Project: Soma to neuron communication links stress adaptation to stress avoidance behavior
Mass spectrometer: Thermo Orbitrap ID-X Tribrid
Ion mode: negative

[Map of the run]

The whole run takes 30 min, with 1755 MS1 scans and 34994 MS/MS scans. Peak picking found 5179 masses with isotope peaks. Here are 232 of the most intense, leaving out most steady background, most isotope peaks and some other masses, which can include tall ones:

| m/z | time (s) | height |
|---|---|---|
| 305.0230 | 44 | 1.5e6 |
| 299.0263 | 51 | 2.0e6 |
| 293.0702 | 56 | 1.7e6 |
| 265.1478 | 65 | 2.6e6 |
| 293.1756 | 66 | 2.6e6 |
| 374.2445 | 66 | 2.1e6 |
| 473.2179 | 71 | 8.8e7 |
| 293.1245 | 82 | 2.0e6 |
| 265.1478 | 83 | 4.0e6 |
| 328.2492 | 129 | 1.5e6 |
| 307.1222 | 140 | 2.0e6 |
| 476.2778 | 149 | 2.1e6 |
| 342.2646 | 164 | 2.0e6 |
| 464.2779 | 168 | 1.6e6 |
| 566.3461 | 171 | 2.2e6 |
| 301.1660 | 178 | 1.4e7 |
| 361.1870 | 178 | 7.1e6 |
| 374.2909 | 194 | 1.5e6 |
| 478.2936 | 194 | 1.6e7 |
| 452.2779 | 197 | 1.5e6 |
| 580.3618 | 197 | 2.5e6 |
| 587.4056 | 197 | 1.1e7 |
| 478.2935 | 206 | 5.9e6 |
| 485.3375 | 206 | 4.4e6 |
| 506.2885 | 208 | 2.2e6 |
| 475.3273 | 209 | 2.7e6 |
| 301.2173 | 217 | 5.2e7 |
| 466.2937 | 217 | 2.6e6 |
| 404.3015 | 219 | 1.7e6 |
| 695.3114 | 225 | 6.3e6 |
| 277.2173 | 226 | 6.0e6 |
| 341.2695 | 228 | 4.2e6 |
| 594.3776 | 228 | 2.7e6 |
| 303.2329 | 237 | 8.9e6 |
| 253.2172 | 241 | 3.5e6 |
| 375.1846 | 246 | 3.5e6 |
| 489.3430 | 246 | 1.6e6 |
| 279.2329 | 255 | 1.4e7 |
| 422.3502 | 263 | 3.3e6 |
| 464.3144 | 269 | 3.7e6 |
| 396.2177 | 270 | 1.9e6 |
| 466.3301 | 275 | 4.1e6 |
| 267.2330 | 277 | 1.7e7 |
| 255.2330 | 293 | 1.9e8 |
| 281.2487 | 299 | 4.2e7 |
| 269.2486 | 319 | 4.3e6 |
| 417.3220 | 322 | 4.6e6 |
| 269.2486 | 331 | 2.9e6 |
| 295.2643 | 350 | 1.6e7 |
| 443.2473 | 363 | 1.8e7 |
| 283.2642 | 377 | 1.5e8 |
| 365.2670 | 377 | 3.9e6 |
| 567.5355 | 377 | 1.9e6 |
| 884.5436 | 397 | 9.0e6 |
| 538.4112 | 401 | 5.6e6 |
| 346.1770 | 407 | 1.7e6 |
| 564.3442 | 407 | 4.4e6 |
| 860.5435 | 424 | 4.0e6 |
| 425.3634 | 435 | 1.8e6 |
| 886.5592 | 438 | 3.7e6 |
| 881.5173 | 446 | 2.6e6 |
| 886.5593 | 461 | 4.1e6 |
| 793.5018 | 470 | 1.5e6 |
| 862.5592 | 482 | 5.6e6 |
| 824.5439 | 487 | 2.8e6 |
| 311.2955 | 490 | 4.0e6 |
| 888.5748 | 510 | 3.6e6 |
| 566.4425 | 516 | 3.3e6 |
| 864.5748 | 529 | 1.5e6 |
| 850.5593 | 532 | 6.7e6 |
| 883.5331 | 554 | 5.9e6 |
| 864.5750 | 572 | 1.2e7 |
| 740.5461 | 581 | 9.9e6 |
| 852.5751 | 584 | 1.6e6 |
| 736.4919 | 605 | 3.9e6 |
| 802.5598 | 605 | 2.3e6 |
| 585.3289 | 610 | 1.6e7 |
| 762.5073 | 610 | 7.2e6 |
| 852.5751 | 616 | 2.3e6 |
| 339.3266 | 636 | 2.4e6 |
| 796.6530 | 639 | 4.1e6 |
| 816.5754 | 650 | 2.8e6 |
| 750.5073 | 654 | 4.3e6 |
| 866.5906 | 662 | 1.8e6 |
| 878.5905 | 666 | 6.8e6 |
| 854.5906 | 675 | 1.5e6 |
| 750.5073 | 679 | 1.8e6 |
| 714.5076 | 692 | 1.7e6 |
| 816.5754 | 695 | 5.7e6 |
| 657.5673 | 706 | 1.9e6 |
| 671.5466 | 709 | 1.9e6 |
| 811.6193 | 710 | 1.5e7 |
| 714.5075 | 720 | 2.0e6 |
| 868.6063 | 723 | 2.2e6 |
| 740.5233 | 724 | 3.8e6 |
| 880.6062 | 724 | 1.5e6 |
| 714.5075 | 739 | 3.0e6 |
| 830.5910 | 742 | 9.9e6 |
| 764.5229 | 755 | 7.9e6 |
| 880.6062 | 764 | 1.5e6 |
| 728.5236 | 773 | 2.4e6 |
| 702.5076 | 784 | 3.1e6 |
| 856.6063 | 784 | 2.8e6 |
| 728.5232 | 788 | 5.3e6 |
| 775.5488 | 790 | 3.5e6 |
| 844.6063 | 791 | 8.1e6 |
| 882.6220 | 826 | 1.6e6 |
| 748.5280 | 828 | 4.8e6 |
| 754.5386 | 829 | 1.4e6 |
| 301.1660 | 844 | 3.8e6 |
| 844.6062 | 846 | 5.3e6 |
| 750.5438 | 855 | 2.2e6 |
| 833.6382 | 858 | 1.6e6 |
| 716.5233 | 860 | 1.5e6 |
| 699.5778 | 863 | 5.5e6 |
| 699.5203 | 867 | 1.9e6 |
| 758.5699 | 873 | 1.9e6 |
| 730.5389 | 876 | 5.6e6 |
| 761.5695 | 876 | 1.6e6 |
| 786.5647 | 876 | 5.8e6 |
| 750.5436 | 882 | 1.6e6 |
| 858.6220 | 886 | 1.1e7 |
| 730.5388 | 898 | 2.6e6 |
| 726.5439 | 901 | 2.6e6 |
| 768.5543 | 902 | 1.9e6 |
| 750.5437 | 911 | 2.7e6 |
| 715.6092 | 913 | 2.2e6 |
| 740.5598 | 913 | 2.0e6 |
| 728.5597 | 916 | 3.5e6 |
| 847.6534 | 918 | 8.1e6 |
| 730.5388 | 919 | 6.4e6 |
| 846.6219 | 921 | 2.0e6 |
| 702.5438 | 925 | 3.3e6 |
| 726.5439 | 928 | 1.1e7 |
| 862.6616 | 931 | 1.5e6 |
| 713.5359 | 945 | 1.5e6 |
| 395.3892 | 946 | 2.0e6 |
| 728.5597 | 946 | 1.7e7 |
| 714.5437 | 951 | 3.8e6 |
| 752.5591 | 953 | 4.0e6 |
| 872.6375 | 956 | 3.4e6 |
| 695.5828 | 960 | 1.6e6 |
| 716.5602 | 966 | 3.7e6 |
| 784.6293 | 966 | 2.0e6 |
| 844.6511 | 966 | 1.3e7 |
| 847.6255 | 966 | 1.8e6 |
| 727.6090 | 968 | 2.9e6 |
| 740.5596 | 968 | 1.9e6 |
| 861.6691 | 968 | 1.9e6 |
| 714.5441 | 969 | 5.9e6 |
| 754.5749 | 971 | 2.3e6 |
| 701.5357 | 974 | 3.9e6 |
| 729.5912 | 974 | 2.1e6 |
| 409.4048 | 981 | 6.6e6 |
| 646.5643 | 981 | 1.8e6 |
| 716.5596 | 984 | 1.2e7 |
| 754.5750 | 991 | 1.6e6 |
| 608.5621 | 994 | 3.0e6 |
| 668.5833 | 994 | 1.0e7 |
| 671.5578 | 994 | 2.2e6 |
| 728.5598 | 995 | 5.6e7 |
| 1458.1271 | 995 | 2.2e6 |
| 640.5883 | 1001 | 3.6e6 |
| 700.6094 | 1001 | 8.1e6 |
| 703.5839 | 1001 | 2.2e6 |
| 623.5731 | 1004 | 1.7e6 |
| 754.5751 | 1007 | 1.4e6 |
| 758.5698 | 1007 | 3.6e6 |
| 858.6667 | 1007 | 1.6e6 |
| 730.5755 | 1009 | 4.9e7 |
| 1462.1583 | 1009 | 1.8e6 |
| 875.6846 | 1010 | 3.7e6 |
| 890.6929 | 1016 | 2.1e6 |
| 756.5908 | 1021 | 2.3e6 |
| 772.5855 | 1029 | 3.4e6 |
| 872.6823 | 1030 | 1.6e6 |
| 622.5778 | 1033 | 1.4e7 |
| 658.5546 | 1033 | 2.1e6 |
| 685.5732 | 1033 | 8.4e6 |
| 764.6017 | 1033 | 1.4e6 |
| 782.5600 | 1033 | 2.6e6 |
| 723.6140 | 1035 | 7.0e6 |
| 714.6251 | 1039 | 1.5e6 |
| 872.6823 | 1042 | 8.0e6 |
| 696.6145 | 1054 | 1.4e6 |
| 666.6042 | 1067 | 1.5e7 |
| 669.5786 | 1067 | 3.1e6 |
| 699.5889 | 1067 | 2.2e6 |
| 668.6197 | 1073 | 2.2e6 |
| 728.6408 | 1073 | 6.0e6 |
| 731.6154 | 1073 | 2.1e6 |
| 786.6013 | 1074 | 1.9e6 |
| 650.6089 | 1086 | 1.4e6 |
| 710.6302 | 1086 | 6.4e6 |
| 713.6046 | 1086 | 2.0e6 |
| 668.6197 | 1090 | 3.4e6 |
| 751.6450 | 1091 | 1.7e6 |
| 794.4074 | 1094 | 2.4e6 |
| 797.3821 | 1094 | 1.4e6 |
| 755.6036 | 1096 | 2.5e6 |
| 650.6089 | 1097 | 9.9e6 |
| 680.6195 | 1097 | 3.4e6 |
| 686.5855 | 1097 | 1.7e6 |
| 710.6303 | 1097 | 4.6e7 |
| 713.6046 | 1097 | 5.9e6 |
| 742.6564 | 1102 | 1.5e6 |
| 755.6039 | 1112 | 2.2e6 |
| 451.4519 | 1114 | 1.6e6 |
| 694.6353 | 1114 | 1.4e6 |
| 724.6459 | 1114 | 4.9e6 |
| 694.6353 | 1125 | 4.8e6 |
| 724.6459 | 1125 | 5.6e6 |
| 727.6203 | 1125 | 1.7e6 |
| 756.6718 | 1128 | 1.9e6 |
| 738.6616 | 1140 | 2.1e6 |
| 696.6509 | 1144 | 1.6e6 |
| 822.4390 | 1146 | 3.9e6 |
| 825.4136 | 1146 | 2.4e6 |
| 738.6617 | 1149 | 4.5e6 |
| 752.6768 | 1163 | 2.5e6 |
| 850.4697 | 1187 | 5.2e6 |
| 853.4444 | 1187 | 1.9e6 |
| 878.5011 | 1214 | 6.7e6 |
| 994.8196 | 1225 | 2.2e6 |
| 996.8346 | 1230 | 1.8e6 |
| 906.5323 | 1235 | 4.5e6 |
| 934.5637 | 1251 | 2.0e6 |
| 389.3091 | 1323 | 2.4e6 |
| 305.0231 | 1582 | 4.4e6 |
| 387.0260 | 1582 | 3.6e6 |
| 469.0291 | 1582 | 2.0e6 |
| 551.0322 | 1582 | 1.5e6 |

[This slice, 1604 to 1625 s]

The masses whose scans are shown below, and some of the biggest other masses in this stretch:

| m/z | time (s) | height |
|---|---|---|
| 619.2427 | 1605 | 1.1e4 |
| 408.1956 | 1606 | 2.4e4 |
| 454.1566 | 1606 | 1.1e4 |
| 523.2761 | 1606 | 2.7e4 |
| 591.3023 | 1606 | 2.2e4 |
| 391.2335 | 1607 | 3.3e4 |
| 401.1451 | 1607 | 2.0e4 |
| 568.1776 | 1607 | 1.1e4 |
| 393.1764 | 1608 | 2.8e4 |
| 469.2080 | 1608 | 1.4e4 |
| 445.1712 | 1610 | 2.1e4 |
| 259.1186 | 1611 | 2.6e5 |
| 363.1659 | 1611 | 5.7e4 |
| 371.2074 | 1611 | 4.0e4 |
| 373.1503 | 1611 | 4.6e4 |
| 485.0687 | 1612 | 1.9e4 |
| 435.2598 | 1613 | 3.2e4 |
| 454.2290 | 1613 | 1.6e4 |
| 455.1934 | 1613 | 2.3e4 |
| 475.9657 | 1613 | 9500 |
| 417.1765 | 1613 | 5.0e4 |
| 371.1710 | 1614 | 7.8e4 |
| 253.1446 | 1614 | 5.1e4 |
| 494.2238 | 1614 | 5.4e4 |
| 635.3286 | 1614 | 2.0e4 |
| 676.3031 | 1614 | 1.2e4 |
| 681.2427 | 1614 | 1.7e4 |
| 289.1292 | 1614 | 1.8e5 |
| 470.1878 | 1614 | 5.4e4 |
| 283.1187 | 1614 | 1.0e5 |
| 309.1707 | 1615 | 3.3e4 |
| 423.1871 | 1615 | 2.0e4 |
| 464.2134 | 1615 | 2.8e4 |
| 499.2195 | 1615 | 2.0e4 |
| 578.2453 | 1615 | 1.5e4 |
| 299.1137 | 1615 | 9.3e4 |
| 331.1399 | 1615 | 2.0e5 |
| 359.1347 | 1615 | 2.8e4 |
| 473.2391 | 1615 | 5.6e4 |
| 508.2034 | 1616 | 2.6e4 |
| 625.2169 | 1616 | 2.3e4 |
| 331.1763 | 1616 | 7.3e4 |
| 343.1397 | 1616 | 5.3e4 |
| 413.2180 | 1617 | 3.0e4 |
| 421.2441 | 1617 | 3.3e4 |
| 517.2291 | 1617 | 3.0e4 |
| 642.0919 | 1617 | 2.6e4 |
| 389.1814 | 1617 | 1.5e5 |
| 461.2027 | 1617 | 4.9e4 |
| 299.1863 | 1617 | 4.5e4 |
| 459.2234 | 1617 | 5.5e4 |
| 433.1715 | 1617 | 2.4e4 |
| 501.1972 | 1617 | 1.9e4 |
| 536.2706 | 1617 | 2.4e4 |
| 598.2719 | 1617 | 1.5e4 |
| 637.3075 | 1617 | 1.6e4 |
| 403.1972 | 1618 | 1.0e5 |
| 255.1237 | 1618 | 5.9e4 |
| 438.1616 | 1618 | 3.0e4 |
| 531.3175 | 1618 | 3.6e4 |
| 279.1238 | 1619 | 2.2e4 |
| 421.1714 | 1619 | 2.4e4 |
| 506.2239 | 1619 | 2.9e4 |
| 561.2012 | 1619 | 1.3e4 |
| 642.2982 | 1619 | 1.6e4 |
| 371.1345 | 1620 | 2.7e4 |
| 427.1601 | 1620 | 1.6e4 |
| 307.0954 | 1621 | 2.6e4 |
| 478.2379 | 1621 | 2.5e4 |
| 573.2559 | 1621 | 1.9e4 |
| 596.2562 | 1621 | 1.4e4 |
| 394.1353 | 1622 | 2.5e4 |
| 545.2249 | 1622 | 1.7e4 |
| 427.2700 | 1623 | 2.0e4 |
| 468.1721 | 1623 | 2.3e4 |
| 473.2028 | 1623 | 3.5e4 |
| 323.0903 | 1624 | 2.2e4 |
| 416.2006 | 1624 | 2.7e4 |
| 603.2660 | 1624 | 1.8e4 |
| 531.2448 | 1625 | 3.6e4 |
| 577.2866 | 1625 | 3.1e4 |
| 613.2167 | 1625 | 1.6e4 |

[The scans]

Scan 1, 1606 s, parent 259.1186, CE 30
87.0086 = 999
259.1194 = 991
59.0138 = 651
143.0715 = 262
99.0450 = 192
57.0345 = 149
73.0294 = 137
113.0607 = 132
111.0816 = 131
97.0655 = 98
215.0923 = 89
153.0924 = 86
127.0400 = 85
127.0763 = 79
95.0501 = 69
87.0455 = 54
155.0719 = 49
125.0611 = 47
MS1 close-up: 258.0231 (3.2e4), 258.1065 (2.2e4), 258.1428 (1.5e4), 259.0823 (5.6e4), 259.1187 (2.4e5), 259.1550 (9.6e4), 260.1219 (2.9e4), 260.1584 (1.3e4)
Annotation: Ion formula C12H19O6-; adduct and structure open.
Fragment ions:
- m/z 57.0345 C3H5O-
- m/z 59.0138 C2H3O2-
- m/z 73.0294 C3H5O2-
- m/z 87.0086 C3H3O3-
- m/z 87.0455 C4H7O2-
- m/z 95.0501 C6H7O-
- m/z 97.0655 C6H9O-
- m/z 99.0450 C5H7O2-
- m/z 111.0816 C7H11O-
- m/z 113.0607 C6H9O2-
- m/z 125.0611 C7H9O2-
- m/z 127.0400 C6H7O3-
- m/z 127.0763 C7H11O2-
- m/z 143.0715 C7H11O3-
- m/z 153.0924 C9H13O2-
- m/z 155.0719 C8H11O3-
- m/z 215.0923 C10H15O5- (C2H4O lost)
- m/z 259.1194 precursor

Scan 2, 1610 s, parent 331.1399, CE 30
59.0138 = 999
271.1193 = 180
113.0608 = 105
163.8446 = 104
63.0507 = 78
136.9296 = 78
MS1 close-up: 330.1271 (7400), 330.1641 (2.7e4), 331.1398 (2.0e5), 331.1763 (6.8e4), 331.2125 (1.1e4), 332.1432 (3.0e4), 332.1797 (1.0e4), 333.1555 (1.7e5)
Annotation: Ion formula C15H23O8-; adduct and structure open.
Fragment ions:
- m/z 59.0138 C2H3O2-
- m/z 113.0608 C6H9O2-
- m/z 271.1193 C13H19O6- (C2H4O2 lost)

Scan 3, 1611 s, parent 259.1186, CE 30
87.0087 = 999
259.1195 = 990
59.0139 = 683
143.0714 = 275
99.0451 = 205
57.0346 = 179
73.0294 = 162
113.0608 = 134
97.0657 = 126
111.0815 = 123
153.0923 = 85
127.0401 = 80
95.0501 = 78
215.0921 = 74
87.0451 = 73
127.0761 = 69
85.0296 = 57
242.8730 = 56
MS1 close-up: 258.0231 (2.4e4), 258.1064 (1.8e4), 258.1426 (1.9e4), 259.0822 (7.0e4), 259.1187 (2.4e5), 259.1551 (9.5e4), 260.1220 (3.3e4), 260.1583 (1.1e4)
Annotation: Ion formula C12H19O6-; adduct and structure open.
Fragment ions:
- m/z 57.0346 C3H5O-
- m/z 59.0139 C2H3O2-
- m/z 73.0294 C3H5O2-
- m/z 85.0296 C4H5O2-
- m/z 87.0087 C3H3O3-
- m/z 87.0451 C4H7O2-
- m/z 95.0501 C6H7O-
- m/z 97.0657 C6H9O-
- m/z 99.0451 C5H7O2-
- m/z 111.0815 C7H11O-
- m/z 113.0608 C6H9O2-
- m/z 127.0401 C6H7O3-
- m/z 127.0761 C7H11O2-
- m/z 143.0714 C7H11O3-
- m/z 153.0923 C9H13O2-
- m/z 215.0921 C10H15O5- (C2H4O lost)
- m/z 259.1195 precursor

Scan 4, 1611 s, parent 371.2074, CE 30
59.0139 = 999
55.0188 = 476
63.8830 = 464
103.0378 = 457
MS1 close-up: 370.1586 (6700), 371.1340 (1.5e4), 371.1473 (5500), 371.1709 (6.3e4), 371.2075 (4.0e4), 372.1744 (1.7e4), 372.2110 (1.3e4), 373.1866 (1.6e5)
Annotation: Ion formula C19H31O7-; adduct and structure open.
Fragment ions:
- m/z 55.0188 C3H3O-
- m/z 59.0139 C2H3O2-

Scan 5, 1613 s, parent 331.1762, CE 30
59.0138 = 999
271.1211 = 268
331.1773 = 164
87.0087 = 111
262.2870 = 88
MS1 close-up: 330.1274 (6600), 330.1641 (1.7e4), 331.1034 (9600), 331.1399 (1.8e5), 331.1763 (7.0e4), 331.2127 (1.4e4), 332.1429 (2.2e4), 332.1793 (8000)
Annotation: Ion formula C16H27O7-; adduct and structure open.
Fragment ions:
- m/z 59.0138 C2H3O2-
- m/z 87.0087 C3H3O3-
- m/z 331.1773 precursor

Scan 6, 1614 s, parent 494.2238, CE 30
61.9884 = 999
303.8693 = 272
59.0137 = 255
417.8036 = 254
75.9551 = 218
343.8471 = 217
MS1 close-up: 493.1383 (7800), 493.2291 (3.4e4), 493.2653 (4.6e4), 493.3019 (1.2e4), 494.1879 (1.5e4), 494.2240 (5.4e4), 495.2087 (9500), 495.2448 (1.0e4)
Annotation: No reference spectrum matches. Tentative formulas, best first: C21H36NO12-, score 0.44.

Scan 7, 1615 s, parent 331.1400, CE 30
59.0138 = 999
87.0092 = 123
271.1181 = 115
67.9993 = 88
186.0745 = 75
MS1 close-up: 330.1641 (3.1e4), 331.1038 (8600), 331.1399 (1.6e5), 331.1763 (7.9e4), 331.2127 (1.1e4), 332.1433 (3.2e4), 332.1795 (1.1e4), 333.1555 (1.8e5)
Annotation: Ion formula C15H23O8-; adduct and structure open.
Fragment ions:
- m/z 59.0138 C2H3O2-
- m/z 87.0092 C3H3O3-
- m/z 271.1181 C13H19O6- (C2H4O2 lost)

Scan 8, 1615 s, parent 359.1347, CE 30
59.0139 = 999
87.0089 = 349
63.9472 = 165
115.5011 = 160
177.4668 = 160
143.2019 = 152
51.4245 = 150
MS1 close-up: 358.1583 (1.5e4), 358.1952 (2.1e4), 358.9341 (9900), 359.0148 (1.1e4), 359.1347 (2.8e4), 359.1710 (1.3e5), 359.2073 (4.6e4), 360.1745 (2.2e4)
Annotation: Tentative composition C16H23O9-. The spectrum may be mixed.
Fragment ions:
- m/z 59.0139 C2H3O2-
- m/z 87.0089 C3H3O3-

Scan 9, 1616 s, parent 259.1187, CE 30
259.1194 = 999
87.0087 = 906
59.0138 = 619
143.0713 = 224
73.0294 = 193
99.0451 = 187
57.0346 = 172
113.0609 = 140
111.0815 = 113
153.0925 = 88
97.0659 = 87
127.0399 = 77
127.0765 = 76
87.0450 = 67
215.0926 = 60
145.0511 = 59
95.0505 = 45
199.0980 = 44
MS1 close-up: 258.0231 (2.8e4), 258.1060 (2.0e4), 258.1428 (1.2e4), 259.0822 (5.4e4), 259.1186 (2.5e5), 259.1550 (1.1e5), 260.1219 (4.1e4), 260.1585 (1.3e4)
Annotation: Ion formula C12H19O6-; adduct and structure open.
Fragment ions:
- m/z 57.0346 C3H5O-
- m/z 59.0138 C2H3O2-
- m/z 73.0294 C3H5O2-
- m/z 87.0087 C3H3O3-
- m/z 87.0450 C4H7O2-
- m/z 95.0505 C6H7O-
- m/z 97.0659 C6H9O-
- m/z 99.0451 C5H7O2-
- m/z 111.0815 C7H11O-
- m/z 113.0609 C6H9O2-
- m/z 127.0399 C6H7O3-
- m/z 127.0765 C7H11O2-
- m/z 143.0713 C7H11O3-
- m/z 145.0511 C6H9O4-
- m/z 153.0925 C9H13O2-
- m/z 199.0980 C10H15O4- (C2H4O2 lost)
- m/z 215.0926 C10H15O5- (C2H4O lost)
- m/z 259.1194 precursor

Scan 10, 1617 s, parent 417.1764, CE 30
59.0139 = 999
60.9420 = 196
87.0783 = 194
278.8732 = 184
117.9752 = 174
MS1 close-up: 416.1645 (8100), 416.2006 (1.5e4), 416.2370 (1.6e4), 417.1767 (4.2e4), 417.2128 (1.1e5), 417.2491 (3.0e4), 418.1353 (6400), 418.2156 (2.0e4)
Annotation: Tentative composition C19H29O10-. The spectrum may be mixed.
Fragment ions:
- m/z 59.0139 C2H3O2-

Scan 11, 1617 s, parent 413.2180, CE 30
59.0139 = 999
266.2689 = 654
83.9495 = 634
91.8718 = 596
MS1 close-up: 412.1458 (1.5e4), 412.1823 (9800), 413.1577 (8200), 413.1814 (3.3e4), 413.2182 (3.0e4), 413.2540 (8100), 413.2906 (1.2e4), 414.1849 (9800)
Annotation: Tentative composition C21H33O8-. This ion alone may not settle the call. Much of the strong signal is not assigned to this ion. The spectrum may be mixed.

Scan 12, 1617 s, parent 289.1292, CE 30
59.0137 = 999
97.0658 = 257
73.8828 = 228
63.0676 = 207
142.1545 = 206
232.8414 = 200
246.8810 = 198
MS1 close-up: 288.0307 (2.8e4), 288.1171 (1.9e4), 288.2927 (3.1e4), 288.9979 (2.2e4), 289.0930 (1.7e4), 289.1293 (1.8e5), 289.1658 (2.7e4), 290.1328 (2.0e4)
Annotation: Tentative composition C13H21O7-.
Fragment ions:
- m/z 59.0137 C2H3O2-
- m/z 97.0658 C6H9O-

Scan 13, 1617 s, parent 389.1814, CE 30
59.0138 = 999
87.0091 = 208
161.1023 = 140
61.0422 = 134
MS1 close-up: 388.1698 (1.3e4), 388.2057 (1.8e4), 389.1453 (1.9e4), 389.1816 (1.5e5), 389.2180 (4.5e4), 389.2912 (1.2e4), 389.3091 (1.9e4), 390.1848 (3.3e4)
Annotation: Ion formula C18H29O9-; adduct and structure open.
Fragment ions:
- m/z 59.0138 C2H3O2-
- m/z 87.0091 C3H3O3-

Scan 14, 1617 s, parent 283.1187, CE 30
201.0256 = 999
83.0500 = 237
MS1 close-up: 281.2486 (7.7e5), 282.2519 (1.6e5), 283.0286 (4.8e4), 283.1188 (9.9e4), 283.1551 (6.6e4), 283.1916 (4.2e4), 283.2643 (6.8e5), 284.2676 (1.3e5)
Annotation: Tentative composition C14H19O6-. This ion alone may not settle the call. The spectrum may be mixed.

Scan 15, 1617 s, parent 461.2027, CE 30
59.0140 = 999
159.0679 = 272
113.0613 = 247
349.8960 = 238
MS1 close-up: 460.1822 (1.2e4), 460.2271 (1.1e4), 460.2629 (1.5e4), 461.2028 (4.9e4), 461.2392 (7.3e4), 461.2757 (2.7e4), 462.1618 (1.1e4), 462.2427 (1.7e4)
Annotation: Tentative composition C21H33O11-. A better scan would help confirm this. The spectrum may be mixed.
Fragment ions:
- m/z 59.0140 C2H3O2-
- m/z 113.0613 C6H9O2-

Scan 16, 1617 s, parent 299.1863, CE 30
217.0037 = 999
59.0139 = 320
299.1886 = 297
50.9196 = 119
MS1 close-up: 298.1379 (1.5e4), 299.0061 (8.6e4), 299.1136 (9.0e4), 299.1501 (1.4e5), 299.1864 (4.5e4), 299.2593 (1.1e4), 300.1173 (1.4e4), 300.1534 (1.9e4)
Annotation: Tentative composition C16H27O5-. This ion alone may not settle the call. Much of the strong signal is not assigned to this ion. The spectrum may be mixed.

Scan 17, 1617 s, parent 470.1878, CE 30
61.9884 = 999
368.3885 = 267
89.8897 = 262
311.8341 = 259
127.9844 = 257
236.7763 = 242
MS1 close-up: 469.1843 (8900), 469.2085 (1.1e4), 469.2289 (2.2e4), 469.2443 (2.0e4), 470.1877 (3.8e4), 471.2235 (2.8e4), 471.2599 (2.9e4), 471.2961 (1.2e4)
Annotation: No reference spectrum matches. Tentative formulas, best first: C19H36NO8S2-, score 0.21.

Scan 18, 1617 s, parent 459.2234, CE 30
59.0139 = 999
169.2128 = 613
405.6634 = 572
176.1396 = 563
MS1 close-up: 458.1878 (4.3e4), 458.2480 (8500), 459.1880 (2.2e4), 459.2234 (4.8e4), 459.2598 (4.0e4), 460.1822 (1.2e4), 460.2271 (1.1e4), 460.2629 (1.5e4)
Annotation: Tentative composition C22H35O10-. This ion alone may not settle the call. Much of the strong signal is not assigned to this ion. The spectrum may be mixed.

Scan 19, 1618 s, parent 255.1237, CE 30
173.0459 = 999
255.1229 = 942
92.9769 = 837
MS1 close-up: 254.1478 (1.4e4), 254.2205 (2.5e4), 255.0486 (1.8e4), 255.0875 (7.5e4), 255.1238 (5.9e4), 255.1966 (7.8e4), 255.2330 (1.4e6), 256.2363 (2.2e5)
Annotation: Tentative composition C13H19O5-. A better scan would help confirm this. The spectrum may be mixed.
Fragment ions:
- m/z 173.0459 C7H9O5- (C6H10 lost)
- m/z 255.1229 precursor

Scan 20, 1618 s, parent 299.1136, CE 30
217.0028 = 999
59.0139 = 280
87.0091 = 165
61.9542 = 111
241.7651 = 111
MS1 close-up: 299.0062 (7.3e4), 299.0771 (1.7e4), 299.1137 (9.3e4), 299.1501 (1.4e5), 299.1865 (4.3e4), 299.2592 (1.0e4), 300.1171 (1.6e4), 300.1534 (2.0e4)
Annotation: Tentative composition C14H19O7-. This ion alone may not settle the call. Much of the strong signal is not assigned to this ion. The spectrum may be mixed.

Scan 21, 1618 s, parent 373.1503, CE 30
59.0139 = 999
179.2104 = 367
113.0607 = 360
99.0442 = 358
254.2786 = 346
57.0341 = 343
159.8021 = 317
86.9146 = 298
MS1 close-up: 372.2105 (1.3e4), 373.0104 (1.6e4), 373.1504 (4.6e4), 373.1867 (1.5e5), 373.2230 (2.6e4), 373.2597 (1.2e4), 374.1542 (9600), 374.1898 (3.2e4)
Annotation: Tentative composition C17H25O9-. A better scan would help confirm this. The spectrum may be mixed.
Fragment ions:
- m/z 57.0341 C3H5O-
- m/z 59.0139 C2H3O2-
- m/z 113.0607 C6H9O2-

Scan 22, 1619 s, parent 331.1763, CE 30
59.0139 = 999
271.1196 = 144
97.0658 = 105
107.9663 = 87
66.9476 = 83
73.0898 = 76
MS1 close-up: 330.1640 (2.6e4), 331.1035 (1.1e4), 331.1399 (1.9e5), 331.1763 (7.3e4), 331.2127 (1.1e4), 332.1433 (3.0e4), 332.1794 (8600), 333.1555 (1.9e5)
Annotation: Ion formula C16H27O7-; adduct and structure open. A better scan would help confirm this. The spectrum may be mixed.
Fragment ions:
- m/z 59.0139 C2H3O2-
- m/z 97.0658 C6H9O-
- m/z 271.1196 C13H19O6- (C3H8O lost)

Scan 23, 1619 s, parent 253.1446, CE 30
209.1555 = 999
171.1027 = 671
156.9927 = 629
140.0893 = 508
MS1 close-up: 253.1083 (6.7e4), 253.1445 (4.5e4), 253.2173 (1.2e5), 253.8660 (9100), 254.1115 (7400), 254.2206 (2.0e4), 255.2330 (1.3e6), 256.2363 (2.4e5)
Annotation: C14H21O4-; most likely C14H22O4 as [M-H]-. No structure assigned. The spectrum may be mixed.
Fragment ions:
- m/z 171.1027 C9H15O3- (C5H6O lost)
- m/z 209.1555 C13H21O2- (CO2 lost)
Possible structures for C14H22O4 [M-H]- (probability):
- C=C1C(=O)OC(CCCCCCCC)C1C(=O)O (0.26)
- 4-methyl-2-octyl-5-oxo-2H-furan-3-carboxylic acid, CCCCCCCCC1OC(=O)C(C)=C1C(=O)O (0.05)
- not listed (0.69)

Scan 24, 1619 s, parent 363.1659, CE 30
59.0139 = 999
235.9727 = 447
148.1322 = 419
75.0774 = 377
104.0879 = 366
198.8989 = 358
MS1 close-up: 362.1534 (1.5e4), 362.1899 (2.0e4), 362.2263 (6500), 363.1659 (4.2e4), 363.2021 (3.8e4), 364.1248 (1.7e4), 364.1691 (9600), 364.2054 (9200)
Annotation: Tentative composition C16H27O9-. A better scan would help confirm this. Much of the strong signal is not assigned to this ion.

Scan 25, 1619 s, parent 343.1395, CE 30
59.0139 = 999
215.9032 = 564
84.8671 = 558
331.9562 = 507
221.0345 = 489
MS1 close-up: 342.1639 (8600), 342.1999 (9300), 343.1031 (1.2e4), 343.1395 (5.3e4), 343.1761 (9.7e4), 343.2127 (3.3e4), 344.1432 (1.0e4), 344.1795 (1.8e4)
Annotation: Tentative composition C16H23O8-. A better scan would help confirm this. Much of the strong signal is not assigned to this ion. The spectrum may be mixed.

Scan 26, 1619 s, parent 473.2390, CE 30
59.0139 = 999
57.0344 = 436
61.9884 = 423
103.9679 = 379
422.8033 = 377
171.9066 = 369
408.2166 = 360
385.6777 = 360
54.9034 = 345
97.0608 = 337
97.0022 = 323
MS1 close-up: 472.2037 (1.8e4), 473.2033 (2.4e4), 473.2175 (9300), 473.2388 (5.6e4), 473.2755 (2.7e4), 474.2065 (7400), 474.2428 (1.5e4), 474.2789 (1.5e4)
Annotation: Tentative composition C23H37O10-. A better scan would help confirm this. Much of the strong signal is not assigned to this ion. The spectrum may be mixed.

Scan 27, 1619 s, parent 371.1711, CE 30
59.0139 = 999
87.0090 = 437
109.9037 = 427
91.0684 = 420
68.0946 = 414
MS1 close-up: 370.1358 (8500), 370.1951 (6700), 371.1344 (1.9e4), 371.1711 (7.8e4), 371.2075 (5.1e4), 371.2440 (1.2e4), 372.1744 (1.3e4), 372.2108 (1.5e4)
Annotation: Ion formula C18H27O8-; adduct and structure open. A better scan would help confirm this. The spectrum may be mixed.
Fragment ions:
- m/z 59.0139 C2H3O2-
- m/z 87.0090 C3H3O3-

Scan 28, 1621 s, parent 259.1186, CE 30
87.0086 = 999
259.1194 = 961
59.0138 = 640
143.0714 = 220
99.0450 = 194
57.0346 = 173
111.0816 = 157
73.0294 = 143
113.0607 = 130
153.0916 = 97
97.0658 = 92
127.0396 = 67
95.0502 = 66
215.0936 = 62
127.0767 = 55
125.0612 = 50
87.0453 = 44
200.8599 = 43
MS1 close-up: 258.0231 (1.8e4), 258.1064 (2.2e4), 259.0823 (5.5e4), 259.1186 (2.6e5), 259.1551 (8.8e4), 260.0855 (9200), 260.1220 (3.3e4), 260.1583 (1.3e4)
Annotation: Ion formula C12H19O6-; adduct and structure open.
Fragment ions:
- m/z 57.0346 C3H5O-
- m/z 59.0138 C2H3O2-
- m/z 73.0294 C3H5O2-
- m/z 87.0086 C3H3O3-
- m/z 87.0453 C4H7O2-
- m/z 95.0502 C6H7O-
- m/z 97.0658 C6H9O-
- m/z 99.0450 C5H7O2-
- m/z 111.0816 C7H11O-
- m/z 113.0607 C6H9O2-
- m/z 125.0612 C7H9O2-
- m/z 127.0396 C6H7O3-
- m/z 127.0767 C7H11O2-
- m/z 143.0714 C7H11O3-
- m/z 153.0916 C9H13O2-
- m/z 259.1194 precursor

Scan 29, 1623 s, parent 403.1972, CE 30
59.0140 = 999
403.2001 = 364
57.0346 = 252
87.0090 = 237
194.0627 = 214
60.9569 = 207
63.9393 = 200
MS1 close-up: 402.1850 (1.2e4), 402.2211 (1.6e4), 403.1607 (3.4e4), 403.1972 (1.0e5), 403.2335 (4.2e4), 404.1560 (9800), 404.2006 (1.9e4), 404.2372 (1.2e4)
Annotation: Ion formula C19H31O9-; adduct and structure open.
Fragment ions:
- m/z 57.0346 C3H5O-
- m/z 59.0140 C2H3O2-
- m/z 87.0090 C3H3O3-
- m/z 403.2001 precursor

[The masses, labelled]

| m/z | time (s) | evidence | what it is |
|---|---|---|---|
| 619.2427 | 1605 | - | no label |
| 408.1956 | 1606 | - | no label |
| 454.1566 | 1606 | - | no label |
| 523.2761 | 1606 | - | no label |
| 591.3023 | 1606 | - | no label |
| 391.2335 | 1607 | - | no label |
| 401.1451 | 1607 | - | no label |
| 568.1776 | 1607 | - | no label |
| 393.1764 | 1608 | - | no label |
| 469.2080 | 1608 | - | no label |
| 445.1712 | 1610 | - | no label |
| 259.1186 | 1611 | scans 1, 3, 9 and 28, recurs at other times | C12H19O6- (perhaps background, or a peak's tail) |
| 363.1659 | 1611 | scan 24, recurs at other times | tentatively C16H27O9- (the spectrum may be mixed) (perhaps background, or a peak's tail) |
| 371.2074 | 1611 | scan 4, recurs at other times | C19H31O7- (perhaps background, or a peak's tail) |
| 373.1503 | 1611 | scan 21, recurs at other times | tentatively C17H25O9- (the spectrum may be mixed) (perhaps background, or a peak's tail) |
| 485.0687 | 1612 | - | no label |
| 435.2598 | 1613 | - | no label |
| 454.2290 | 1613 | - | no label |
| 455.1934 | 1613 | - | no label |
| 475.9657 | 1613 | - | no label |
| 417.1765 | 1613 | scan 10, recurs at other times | tentatively C19H29O10- (the spectrum may be mixed) (perhaps background, or a peak's tail) |
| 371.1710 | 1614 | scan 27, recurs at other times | probably C18H27O8- (the spectrum may be mixed) (perhaps background, or a peak's tail) |
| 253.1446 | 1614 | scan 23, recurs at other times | probably C14H22O4 [M-H]- (the spectrum may be mixed) (perhaps background, or a peak's tail) |
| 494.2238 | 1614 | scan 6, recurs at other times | no label (perhaps background, or a peak's tail) |
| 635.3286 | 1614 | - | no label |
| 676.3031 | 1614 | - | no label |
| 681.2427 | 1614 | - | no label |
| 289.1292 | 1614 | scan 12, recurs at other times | tentatively C13H21O7- (perhaps background, or a peak's tail) |
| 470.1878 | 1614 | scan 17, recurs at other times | no label (perhaps background, or a peak's tail) |
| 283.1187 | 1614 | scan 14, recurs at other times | tentatively C14H19O6- (the spectrum may be mixed) (perhaps background, or a peak's tail) |
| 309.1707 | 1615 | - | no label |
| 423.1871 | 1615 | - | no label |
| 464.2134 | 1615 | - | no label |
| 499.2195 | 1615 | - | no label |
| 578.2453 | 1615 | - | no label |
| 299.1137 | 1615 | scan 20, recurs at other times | tentatively C14H19O7- (the spectrum may be mixed) (perhaps background, or a peak's tail) |
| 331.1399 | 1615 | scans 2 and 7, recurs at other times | C15H23O8- (perhaps background, or a peak's tail) |
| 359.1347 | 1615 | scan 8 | tentatively C16H23O9- (the spectrum may be mixed) |
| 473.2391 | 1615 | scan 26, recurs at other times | tentatively C23H37O10- (the spectrum may be mixed) (perhaps background, or a peak's tail) |
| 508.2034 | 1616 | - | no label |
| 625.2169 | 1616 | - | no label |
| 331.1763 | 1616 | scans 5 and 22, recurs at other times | C16H27O7- (perhaps background, or a peak's tail) |
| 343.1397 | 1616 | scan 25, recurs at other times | tentatively C16H23O8- (the spectrum may be mixed) (perhaps background, or a peak's tail) |
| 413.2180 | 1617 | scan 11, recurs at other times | tentatively C21H33O8- (the spectrum may be mixed) (perhaps background, or a peak's tail) |
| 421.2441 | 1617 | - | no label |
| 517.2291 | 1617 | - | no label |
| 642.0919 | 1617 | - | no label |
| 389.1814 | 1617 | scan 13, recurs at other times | C18H29O9- (perhaps background, or a peak's tail) |
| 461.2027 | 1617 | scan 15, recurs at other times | tentatively C21H33O11- (the spectrum may be mixed) (perhaps background, or a peak's tail) |
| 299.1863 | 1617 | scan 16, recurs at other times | tentatively C16H27O5- (the spectrum may be mixed) (perhaps background, or a peak's tail) |
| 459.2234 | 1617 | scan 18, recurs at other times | tentatively C22H35O10- (the spectrum may be mixed) (perhaps background, or a peak's tail) |
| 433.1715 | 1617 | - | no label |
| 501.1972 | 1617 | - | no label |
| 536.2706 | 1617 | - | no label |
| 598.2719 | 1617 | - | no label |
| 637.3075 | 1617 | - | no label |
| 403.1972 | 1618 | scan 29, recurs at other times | C19H31O9- (perhaps background, or a peak's tail) |
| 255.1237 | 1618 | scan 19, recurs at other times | tentatively C13H19O5- (the spectrum may be mixed) (perhaps background, or a peak's tail) |
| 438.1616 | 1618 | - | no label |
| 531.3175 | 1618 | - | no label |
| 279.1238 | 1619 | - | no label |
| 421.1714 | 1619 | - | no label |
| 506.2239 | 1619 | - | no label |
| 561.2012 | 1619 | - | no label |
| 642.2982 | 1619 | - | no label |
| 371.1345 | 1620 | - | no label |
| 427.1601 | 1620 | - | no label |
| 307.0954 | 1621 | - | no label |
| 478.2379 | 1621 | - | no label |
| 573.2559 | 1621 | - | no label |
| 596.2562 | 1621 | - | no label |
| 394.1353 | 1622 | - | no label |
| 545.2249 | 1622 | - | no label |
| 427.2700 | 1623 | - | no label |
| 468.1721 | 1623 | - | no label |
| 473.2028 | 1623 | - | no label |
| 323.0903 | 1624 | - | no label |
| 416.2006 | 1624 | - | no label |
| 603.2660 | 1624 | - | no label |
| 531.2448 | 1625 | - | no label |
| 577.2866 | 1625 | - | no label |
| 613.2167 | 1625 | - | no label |